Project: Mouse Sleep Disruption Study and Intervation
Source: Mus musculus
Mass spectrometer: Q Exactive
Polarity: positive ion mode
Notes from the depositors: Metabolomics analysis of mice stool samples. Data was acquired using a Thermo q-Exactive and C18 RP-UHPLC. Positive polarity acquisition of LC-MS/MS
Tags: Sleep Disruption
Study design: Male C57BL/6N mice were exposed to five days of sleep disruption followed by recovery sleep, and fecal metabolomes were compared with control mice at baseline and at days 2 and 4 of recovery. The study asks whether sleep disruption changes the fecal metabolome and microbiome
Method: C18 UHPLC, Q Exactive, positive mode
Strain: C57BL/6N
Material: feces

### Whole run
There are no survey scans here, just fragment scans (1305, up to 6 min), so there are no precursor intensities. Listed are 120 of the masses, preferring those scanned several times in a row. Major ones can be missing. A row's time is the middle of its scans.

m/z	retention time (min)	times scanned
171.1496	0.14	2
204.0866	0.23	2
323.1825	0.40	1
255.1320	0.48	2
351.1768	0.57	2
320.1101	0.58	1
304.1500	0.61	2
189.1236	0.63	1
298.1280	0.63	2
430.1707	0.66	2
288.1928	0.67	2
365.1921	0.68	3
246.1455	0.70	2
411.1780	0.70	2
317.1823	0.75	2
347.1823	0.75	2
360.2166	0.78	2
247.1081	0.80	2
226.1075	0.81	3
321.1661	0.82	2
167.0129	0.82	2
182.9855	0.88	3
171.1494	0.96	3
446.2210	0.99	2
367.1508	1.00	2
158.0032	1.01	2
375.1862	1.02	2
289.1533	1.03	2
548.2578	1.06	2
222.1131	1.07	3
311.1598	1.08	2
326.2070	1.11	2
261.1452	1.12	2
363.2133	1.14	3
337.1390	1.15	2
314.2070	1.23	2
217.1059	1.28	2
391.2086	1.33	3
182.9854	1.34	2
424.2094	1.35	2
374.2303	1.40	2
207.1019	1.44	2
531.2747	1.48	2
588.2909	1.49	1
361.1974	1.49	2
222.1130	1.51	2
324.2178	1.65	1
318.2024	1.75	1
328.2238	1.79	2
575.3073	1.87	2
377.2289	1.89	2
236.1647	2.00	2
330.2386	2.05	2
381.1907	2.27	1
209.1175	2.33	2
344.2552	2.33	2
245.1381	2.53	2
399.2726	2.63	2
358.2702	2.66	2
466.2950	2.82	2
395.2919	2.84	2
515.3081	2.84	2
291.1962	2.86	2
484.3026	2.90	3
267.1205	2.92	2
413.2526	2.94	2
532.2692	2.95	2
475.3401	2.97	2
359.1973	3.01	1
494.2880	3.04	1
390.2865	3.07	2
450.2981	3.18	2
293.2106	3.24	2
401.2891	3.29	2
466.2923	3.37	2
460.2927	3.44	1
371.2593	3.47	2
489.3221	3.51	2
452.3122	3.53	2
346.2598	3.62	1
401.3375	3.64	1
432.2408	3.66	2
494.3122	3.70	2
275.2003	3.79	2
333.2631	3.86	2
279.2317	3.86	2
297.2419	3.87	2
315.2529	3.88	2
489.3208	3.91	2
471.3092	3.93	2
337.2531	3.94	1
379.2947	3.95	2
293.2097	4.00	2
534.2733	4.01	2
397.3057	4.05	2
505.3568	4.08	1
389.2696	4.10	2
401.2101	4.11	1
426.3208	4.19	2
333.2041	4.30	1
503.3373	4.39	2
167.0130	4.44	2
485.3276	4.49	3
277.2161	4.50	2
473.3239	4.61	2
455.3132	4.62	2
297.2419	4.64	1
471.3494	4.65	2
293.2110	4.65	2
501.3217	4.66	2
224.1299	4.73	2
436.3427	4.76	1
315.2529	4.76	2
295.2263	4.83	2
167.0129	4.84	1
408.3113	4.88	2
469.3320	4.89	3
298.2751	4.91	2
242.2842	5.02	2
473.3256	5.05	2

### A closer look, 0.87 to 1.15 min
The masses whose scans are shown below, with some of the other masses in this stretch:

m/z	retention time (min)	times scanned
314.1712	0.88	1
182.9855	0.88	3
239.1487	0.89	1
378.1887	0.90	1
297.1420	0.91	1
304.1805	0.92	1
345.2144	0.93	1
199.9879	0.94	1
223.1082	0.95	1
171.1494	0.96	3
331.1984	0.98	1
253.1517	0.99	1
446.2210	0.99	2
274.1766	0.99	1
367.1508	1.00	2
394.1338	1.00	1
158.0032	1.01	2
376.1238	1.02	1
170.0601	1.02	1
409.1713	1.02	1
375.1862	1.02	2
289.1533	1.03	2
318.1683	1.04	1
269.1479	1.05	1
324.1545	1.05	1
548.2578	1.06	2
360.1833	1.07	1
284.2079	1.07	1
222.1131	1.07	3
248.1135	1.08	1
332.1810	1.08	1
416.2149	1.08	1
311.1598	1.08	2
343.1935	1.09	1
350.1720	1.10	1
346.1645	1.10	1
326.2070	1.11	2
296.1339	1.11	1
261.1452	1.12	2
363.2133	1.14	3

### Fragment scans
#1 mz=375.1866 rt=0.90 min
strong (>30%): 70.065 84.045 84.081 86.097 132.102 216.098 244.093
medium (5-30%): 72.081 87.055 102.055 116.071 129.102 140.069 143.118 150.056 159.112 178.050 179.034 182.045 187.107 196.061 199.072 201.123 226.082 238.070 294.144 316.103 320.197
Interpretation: C15H27N4O7+; most likely C15H26N4O7 as [M+H]+. No structure assigned.
Fragment ions:
  70.065 = C4H8N+
  72.081 = C4H10N+
  84.045 = C4H6NO+
  84.081 = C5H10N+
  86.097 = C5H12N+
  87.055 = C3H7N2O+
  102.055 = C4H8NO2+
  116.071 = C5H10NO2+
  129.102 = C6H13N2O+
  132.102 = C6H14NO2+
  143.118 = C7H15N2O+
  150.056 = C8H8NO2+
  159.112 = C7H15N2O2+
  178.050 = C9H8NO3+
  179.034 = C9H7O4+
  182.045 = C8H8NO4+
  187.107 = C8H15N2O3+
  196.061 = C9H10NO4+
  199.072 = C8H11N2O4+
  201.123 = C9H17N2O3+
  216.098 = C8H14N3O4+
  226.082 = C9H12N3O4+
  244.093 = C9H14N3O5+
  294.144 = C14H20N3O4+

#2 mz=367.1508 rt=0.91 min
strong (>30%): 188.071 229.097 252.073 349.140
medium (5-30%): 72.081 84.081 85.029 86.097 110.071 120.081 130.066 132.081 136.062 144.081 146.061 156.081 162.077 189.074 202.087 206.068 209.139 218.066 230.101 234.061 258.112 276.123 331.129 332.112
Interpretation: Likely 1-beta-D-Glucopyranosyl-L-tryptophan, NC(Cc1cn(C2OC(CO)C(O)C(O)C2O)c2ccccc12)C(=O)O or a close isomer (C17H22N2O7, [M+H]+).
Ranked candidates for C17H22N2O7 [M+H]+:
  1-beta-D-Glucopyranosyl-L-tryptophan, NC(Cc1cn(C2OC(CO)C(O)C(O)C2O)c2ccccc12)C(=O)O (0.17)
  Tryptophan 2-C-mannoside, NC(Cc1c(C2OC(CO)C(O)C(O)C2O)[nH]c2ccccc12)C(=O)O (0.11)
  other (0.72)
Fragment ions:
  72.081 = C4H10N+
  84.081 = C5H10N+
  85.029 = C4H5O2+
  86.097 = C5H12N+
  120.081 = C8H10N+
  130.066 = C9H8N+
  132.081 = C9H10N+
  144.081 = C10H10N+
  146.061 = C9H8NO+
  156.081 = C11H10N+
  162.077 = C6H12NO4+
  188.071 = C11H10NO2+
  202.087 = C12H12NO2+
  218.066 = C8H12NO6+
  229.097 = C13H13N2O2+
  234.061 = C8H12NO7+
  252.073 = C11H12N2O5+•
  258.112 = C15H16NO3+
  276.123 = C15H18NO4+ (loss of C2H5NO3)
  331.129 = C17H19N2O5+ (loss of 2 H2O)
  332.112 = C17H18NO6+ (loss of H2O + NH3)
  349.140 = C17H21N2O6+ (loss of H2O)

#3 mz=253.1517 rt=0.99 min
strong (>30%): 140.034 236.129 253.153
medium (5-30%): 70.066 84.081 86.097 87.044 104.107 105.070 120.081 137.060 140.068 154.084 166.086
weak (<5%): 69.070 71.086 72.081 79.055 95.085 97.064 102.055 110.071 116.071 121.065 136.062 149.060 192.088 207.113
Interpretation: Best ion formula, uncertain: C11H22N2NaO3+. A better scan would help confirm this.

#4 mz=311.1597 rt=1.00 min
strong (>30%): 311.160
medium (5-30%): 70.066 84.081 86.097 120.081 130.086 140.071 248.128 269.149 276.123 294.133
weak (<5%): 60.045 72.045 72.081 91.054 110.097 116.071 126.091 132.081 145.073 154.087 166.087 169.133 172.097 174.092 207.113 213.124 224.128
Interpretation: C15H23N2O5+; most likely C15H22N2O5 as [M+H]+. No structure assigned. A better scan would help confirm this.
Fragment ions:
  60.045 = C2H6NO+
  70.066 = C4H8N+
  72.045 = C3H6NO+
  72.081 = C4H10N+
  84.081 = C5H10N+
  86.097 = C5H12N+
  91.054 = C7H7+
  110.097 = C7H12N+
  116.071 = C5H10NO2+
  120.081 = C8H10N+
  126.091 = C7H12NO+
  130.086 = C6H12NO2+
  132.081 = C9H10N+
  140.071 = C7H10NO2+
  154.087 = C8H12NO2+
  166.087 = C9H12NO2+
  169.133 = C9H17N2O+
  172.097 = C8H14NO3+
  174.092 = C11H12NO+
  207.113 = C11H15N2O2+
  213.124 = C10H17N2O3+ (loss of C5H6O2)
  224.128 = C12H18NO3+ (loss of C3H5NO2)
  248.128 = C14H18NO3+ (loss of CH5NO2)
  269.149 = C13H21N2O4+ (loss of C2H2O)
  276.123 = C15H18NO4+ (loss of H2O + NH3)
  294.133 = C15H20NO5+ (loss of NH3)
  311.160 = C15H23N2O5+ (precursor)

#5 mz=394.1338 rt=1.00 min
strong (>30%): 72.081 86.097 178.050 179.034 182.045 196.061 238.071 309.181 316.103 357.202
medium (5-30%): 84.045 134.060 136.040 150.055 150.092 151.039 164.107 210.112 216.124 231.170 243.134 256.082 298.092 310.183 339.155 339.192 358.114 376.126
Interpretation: C15H24NO11+; most likely C15H23NO11 as [M+H]+. No structure assigned.
Ranked candidates for C15H23NO11 [M+H]+:
  CC(=O)NC1C(O)CC(O)(C(=O)O)OC1C(OC(C)=O)C(O)COC(C)=O (0.23)
  CC(=O)NC1C(O)CC(O)(C(=O)O)OC1C(O)C(COC(C)=O)OC(C)=O (0.06)
  CC(=O)OCC(O)C(O)C1OC(O)(C(=O)O)C(C(C)=O)C(OC(C)=O)C1N (0.04)
  CC(=O)NC(C(O)CC(=O)C(=O)O)C(O)C(O)C(COC(C)=O)OC(C)=O (0.04)
  CC(=O)NC(C(O)CC(=O)C(=O)O)C(O)C(OC(C)=O)C(O)COC(C)=O (0.04)
  other (0.59)
Fragment ions:
  72.081 = C4H10N+
  84.045 = C4H6NO+
  86.097 = C5H12N+
  134.060 = C8H8NO+
  136.040 = C7H6NO2+
  150.055 = C8H8NO2+
  150.092 = C9H12NO+
  151.039 = C8H7O3+
  164.107 = C10H14NO+
  178.050 = C9H8NO3+
  179.034 = C9H7O4+
  182.045 = C8H8NO4+
  196.061 = C9H10NO4+
  210.112 = C11H16NO3+
  216.124 = C10H18NO4+
  256.082 = C11H14NO6+
  298.092 = C13H16NO7+
  316.103 = C13H18NO8+ (loss of C2H6O3)
  358.114 = C15H20NO9+ (loss of 2 H2O)
  376.126 = C15H22NO10+ (loss of H2O)

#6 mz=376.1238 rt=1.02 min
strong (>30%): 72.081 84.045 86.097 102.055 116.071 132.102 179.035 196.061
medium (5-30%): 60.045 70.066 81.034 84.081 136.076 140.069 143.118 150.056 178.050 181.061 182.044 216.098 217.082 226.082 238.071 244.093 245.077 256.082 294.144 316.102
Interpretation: Elutes with scan 5, and the two masses fit one molecule, C15H23NO11, as [M+H]+ there and [M+H-H2O]+ here. That would make the ion C15H22NO10+.
Fragment ions:
  60.045 = C2H6NO+
  70.066 = C4H8N+
  72.081 = C4H10N+
  81.034 = C5H5O+
  84.045 = C4H6NO+
  84.081 = C5H10N+
  86.097 = C5H12N+
  102.055 = C4H8NO2+
  116.071 = C5H10NO2+
  132.102 = C6H14NO2+
  136.076 = C8H10NO+
  150.056 = C8H8NO2+
  178.050 = C9H8NO3+
  179.035 = C9H7O4+
  182.044 = C8H8NO4+
  196.061 = C9H10NO4+
  226.082 = C11H14O5+•
  238.071 = C11H12NO5+
  244.093 = C11H16O6+•
  256.082 = C11H14NO6+
  316.102 = C13H18NO8+ (loss of C2H4O2)

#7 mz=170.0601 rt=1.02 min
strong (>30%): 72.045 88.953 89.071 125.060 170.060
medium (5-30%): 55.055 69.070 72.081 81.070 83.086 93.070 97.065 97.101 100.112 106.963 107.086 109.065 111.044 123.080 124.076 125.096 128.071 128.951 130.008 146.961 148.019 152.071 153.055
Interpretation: Best ion formula, uncertain: C11H8NO+. Possibly formed in the source. Much of the strong signal is not assigned to this ion.

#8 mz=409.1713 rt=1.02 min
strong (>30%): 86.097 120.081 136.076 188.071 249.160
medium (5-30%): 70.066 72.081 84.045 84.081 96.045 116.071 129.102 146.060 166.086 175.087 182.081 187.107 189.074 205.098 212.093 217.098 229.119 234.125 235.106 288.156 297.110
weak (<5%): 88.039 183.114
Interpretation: Formula candidates: C18H25N4O7+, score 0.12. Small ions: 120.081 C8H10N+, 116.071 C5H10NO2+, 86.097 C5H12N+, 84.081 C5H10N+, 84.045 C4H6NO+, 72.081 C4H10N+, 70.066 C4H8N+.

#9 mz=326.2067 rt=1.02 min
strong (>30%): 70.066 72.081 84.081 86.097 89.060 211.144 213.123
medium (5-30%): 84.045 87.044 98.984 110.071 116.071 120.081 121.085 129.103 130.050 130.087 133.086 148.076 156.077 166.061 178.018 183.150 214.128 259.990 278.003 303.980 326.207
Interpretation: [M+H]+ of C16H27N3O4; a weak lead is Ile-Pro-Pro, CCC(C)C(N)C(=O)N1CCCC1C(=O)N1CCCC1C(=O)O or something close to it. Likely class: Polypeptides.
Fragment ions:
  70.066 = C4H8N+
  72.081 = C4H10N+
  84.045 = C4H6NO+
  84.081 = C5H10N+
  86.097 = C5H12N+
  87.044 = C4H7O2+
  110.071 = C5H8N3+
  116.071 = C5H10NO2+
  120.081 = C8H10N+
  129.103 = C6H13N2O+
  130.050 = C5H8NO3+
  130.087 = C6H12NO2+
  148.076 = C9H10NO+
  156.077 = C6H10N3O2+
  166.061 = C7H8N3O2+
  183.150 = C10H19N2O+
  211.144 = C11H19N2O2+
  213.123 = C10H17N2O3+
  326.207 = C16H28N3O4+ (precursor)

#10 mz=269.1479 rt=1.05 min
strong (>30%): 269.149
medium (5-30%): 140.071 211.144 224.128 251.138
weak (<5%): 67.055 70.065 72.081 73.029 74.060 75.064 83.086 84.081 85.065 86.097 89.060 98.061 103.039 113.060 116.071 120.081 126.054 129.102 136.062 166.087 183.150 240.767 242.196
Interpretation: Best ion formula, uncertain: C11H22N2NaO4+. Another ion of the same compound would help confirm this.
Fragment ions:
  67.055 = C5H7+
  70.065 = C4H8N+
  72.081 = C4H10N+
  73.029 = C3H5O2+
  74.060 = C3H8NO+
  83.086 = C6H11+
  84.081 = C5H10N+
  85.065 = C5H9O+
  86.097 = C5H12N+
  89.060 = C4H9O2+
  98.061 = C5H8NO+
  103.039 = C4H7O3+
  113.060 = C6H9O2+
  116.071 = C5H10NO2+
  120.081 = C8H10N+
  126.054 = C6H8NO2+
  129.102 = C6H13N2O+
  136.062 = C7H8N2O+•
  140.071 = C7H10NO2+
  166.087 = C9H12NO2+
  183.150 = C10H19N2O+ (loss of CH3NaO3)
  211.144 = C11H19N2O2+
  251.138 = C11H20N2NaO3+ (loss of H2O)
  269.149 = C11H22N2NaO4+ (precursor)

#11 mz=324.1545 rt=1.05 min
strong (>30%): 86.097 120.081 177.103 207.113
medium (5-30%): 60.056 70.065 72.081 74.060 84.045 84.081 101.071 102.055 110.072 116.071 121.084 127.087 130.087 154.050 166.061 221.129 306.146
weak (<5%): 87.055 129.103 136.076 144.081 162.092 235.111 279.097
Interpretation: C15H22N3O5+; most likely C15H21N3O5 as [M+H]+. No structure assigned.
Ranked candidates for C15H21N3O5 [M+H]+:
  Gly-Phe-Thr, CC(O)C(NC(=O)C(Cc1ccccc1)NC(=O)CN)C(=O)O (0.25)
  Phe-Gly-Thr, CC(O)C(NC(=O)CNC(=O)C(N)Cc1ccccc1)C(=O)O (0.03)
  other (0.72)
Fragment ions:
  70.065 = C4H8N+
  72.081 = C4H10N+
  74.060 = C3H8NO+
  84.045 = C4H6NO+
  84.081 = C5H10N+
  86.097 = C5H12N+
  87.055 = C3H7N2O+
  101.071 = C4H9N2O+
  102.055 = C4H8NO2+
  110.072 = C5H8N3+
  116.071 = C5H10NO2+
  120.081 = C8H10N+
  127.087 = C6H11N2O+
  129.103 = C6H13N2O+
  130.087 = C6H12NO2+
  136.076 = C8H10NO+
  144.081 = C10H10N+
  154.050 = C7H8NO3+
  162.092 = C10H12NO+
  166.061 = C7H8N3O2+
  177.103 = C10H13N2O+
  207.113 = C11H15N2O2+
  221.129 = C12H17N2O2+
  279.097 = C13H15N2O5+ (loss of C2H7N)
  306.146 = C15H20N3O4+ (loss of H2O)

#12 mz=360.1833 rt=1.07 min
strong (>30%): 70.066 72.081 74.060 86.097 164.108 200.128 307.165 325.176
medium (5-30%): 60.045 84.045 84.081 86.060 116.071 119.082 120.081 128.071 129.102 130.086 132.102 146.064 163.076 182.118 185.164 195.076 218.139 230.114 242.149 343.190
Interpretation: Best ion formula, uncertain: C20H26NO5+. A better scan would help confirm this.
Fragment ions:
  60.045 = C2H6NO+
  70.066 = C4H8N+
  72.081 = C4H10N+
  74.060 = C3H8NO+
  84.045 = C4H6NO+
  84.081 = C5H10N+
  86.060 = C4H8NO+
  86.097 = C5H12N+
  116.071 = C5H10NO2+
  120.081 = C8H10N+
  128.071 = C6H10NO2+
  130.086 = C6H12NO2+
  132.102 = C6H14NO2+
  163.076 = C10H11O2+
  164.108 = C10H14NO+
  182.118 = C10H16NO2+
  200.128 = C10H18NO3+
  218.139 = C10H20NO4+

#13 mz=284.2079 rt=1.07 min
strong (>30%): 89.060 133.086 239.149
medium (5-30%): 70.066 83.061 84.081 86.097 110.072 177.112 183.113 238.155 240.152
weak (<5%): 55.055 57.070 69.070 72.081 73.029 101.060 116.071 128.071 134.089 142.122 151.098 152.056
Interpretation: Best ion formula, uncertain: C12H30NO6+. Likely class: Organooxygen compounds. A better scan would help confirm this.
Fragment ions:
  69.070 = C5H9+
  73.029 = C3H5O2+
  89.060 = C4H9O2+
  133.086 = C6H13O3+
  239.149 = C10H23O6+ (loss of C2H7N)

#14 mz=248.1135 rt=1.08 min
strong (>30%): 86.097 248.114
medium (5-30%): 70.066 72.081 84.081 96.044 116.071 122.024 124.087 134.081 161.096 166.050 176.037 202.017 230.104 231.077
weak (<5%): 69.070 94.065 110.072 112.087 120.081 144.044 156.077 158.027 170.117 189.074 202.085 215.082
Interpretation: Best ion formula, uncertain: C11H14N5O2+. A better scan would help confirm this.

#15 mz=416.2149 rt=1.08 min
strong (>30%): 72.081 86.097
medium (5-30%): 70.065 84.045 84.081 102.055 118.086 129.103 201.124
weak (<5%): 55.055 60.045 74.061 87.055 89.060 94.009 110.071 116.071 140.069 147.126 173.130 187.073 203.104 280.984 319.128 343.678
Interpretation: Best ion formula, uncertain: C17H30N5O7+. Another ion of the same compound would help confirm this.
Fragment ions:
  55.055 = C4H7+
  70.065 = C4H8N+
  72.081 = C4H10N+
  84.045 = C4H6NO+
  84.081 = C5H10N+
  86.097 = C5H12N+
  87.055 = C3H7N2O+
  102.055 = C4H8NO2+
  118.086 = C5H12NO2+
  129.103 = C6H13N2O+
  201.124 = C9H17N2O3+
  203.104 = C8H15N2O4+

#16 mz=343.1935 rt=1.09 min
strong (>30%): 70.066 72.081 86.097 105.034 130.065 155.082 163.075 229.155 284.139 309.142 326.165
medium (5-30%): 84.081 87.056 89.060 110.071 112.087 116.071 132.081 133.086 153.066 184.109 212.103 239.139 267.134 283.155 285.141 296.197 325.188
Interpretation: Small ions: 132.081 C9H10N+, 130.065 C9H8N+, 116.071 C5H10NO2+, 89.060 C4H9O2+, 87.056 C3H7N2O+, 86.097 C5H12N+, 84.081 C5H10N+, 72.081 C4H10N+, 70.066 C4H8N+.

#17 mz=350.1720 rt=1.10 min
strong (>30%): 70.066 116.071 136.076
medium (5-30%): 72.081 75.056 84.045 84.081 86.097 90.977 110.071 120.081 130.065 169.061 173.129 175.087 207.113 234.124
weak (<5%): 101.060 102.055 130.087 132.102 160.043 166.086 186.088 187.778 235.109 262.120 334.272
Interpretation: [M+H]+ of C17H23N3O5; a weak lead is Ala-Tyr-Pro, CC(N)C(=O)NC(Cc1ccc(O)cc1)C(=O)N1CCCC1C(=O)O or something close to it. Likely class: Carboxylic acids and derivatives.
Ranked candidates for C17H23N3O5 [M+H]+:
  Ala-Tyr-Pro, CC(N)C(=O)NC(Cc1ccc(O)cc1)C(=O)N1CCCC1C(=O)O (0.10)
  other (0.90)
Fragment ions:
  70.066 = C4H8N+
  72.081 = C4H10N+
  75.056 = C2H7N2O+
  84.045 = C4H6NO+
  84.081 = C5H10N+
  86.097 = C5H12N+
  102.055 = C4H8NO2+
  110.071 = C5H8N3+
  116.071 = C5H10NO2+
  120.081 = C8H10N+
  130.065 = C9H8N+
  130.087 = C6H12NO2+
  132.102 = C6H14NO2+
  136.076 = C8H10NO+
  169.061 = C7H9N2O3+
  173.129 = C8H17N2O2+
  175.087 = C10H11N2O+
  186.088 = C7H12N3O3+
  207.113 = C11H15N2O2+
  234.124 = C12H16N3O2+
  235.109 = C12H15N2O3+

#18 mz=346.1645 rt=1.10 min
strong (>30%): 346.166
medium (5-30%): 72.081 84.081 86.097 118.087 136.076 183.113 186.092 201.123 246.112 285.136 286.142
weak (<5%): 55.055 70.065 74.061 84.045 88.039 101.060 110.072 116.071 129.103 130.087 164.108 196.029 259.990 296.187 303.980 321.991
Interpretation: Small ions: 164.108 C10H14NO+, 130.087 C6H12NO2+, 118.087 C5H12NO2+, 116.071 C5H10NO2+, 88.039 C3H6NO2+, 86.097 C5H12N+, 84.081 C5H10N+, 84.045 C4H6NO+, 74.061 C3H8NO+, 72.081 C4H10N+, 70.065 C4H8N+, 55.055 C4H7+.

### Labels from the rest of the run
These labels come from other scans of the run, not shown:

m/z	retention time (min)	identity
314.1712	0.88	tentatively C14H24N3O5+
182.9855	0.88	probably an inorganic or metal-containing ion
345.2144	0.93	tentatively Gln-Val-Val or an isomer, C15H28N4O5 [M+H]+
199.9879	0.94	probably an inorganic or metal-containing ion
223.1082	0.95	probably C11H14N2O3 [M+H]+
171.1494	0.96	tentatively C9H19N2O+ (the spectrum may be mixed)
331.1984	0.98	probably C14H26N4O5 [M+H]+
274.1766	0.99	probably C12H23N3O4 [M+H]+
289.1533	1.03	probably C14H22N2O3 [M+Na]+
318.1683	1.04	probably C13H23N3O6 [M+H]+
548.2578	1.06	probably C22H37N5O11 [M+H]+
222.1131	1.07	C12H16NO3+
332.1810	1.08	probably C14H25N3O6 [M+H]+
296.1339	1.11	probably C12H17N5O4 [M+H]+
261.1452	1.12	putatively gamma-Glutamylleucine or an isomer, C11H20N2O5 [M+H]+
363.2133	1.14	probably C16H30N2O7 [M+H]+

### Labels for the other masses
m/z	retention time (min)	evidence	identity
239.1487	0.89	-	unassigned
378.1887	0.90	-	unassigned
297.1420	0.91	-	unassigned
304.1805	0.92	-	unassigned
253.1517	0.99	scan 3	tentatively C11H22N2NaO3+
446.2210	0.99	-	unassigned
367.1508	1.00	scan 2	likely 1-beta-D-Glucopyranosyl-L-tryptophan or an isomer, C17H22N2O7 [M+H]+
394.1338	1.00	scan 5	probably C15H23NO11 [M+H]+
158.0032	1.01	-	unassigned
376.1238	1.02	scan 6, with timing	probably [M+H-H2O]+ of the molecule that gives 394.1338 (C15H23NO11)
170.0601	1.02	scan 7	tentatively C11H8NO+ (the spectrum may be mixed)
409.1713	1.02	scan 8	unassigned
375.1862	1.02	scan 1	probably C15H26N4O7 [M+H]+
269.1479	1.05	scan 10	tentatively C11H22N2NaO4+
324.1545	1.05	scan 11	probably C15H21N3O5 [M+H]+
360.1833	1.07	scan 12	tentatively C20H26NO5+
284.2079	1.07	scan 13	tentatively C12H30NO6+
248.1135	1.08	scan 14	tentatively C11H14N5O2+
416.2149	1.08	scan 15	tentatively C17H30N5O7+
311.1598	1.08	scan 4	probably C15H22N2O5 [M+H]+
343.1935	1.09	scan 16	unassigned
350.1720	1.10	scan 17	tentatively Ala-Tyr-Pro or an isomer, C17H23N3O5 [M+H]+
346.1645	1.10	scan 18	unassigned
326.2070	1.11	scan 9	tentatively Ile-Pro-Pro or an isomer, C16H27N3O4 [M+H]+

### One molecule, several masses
- At 1.00 min, 2 masses probably come from one molecule, C15H23NO11: 394.1338 [M+H]+ and 376.1238 [M+H-H2O]+.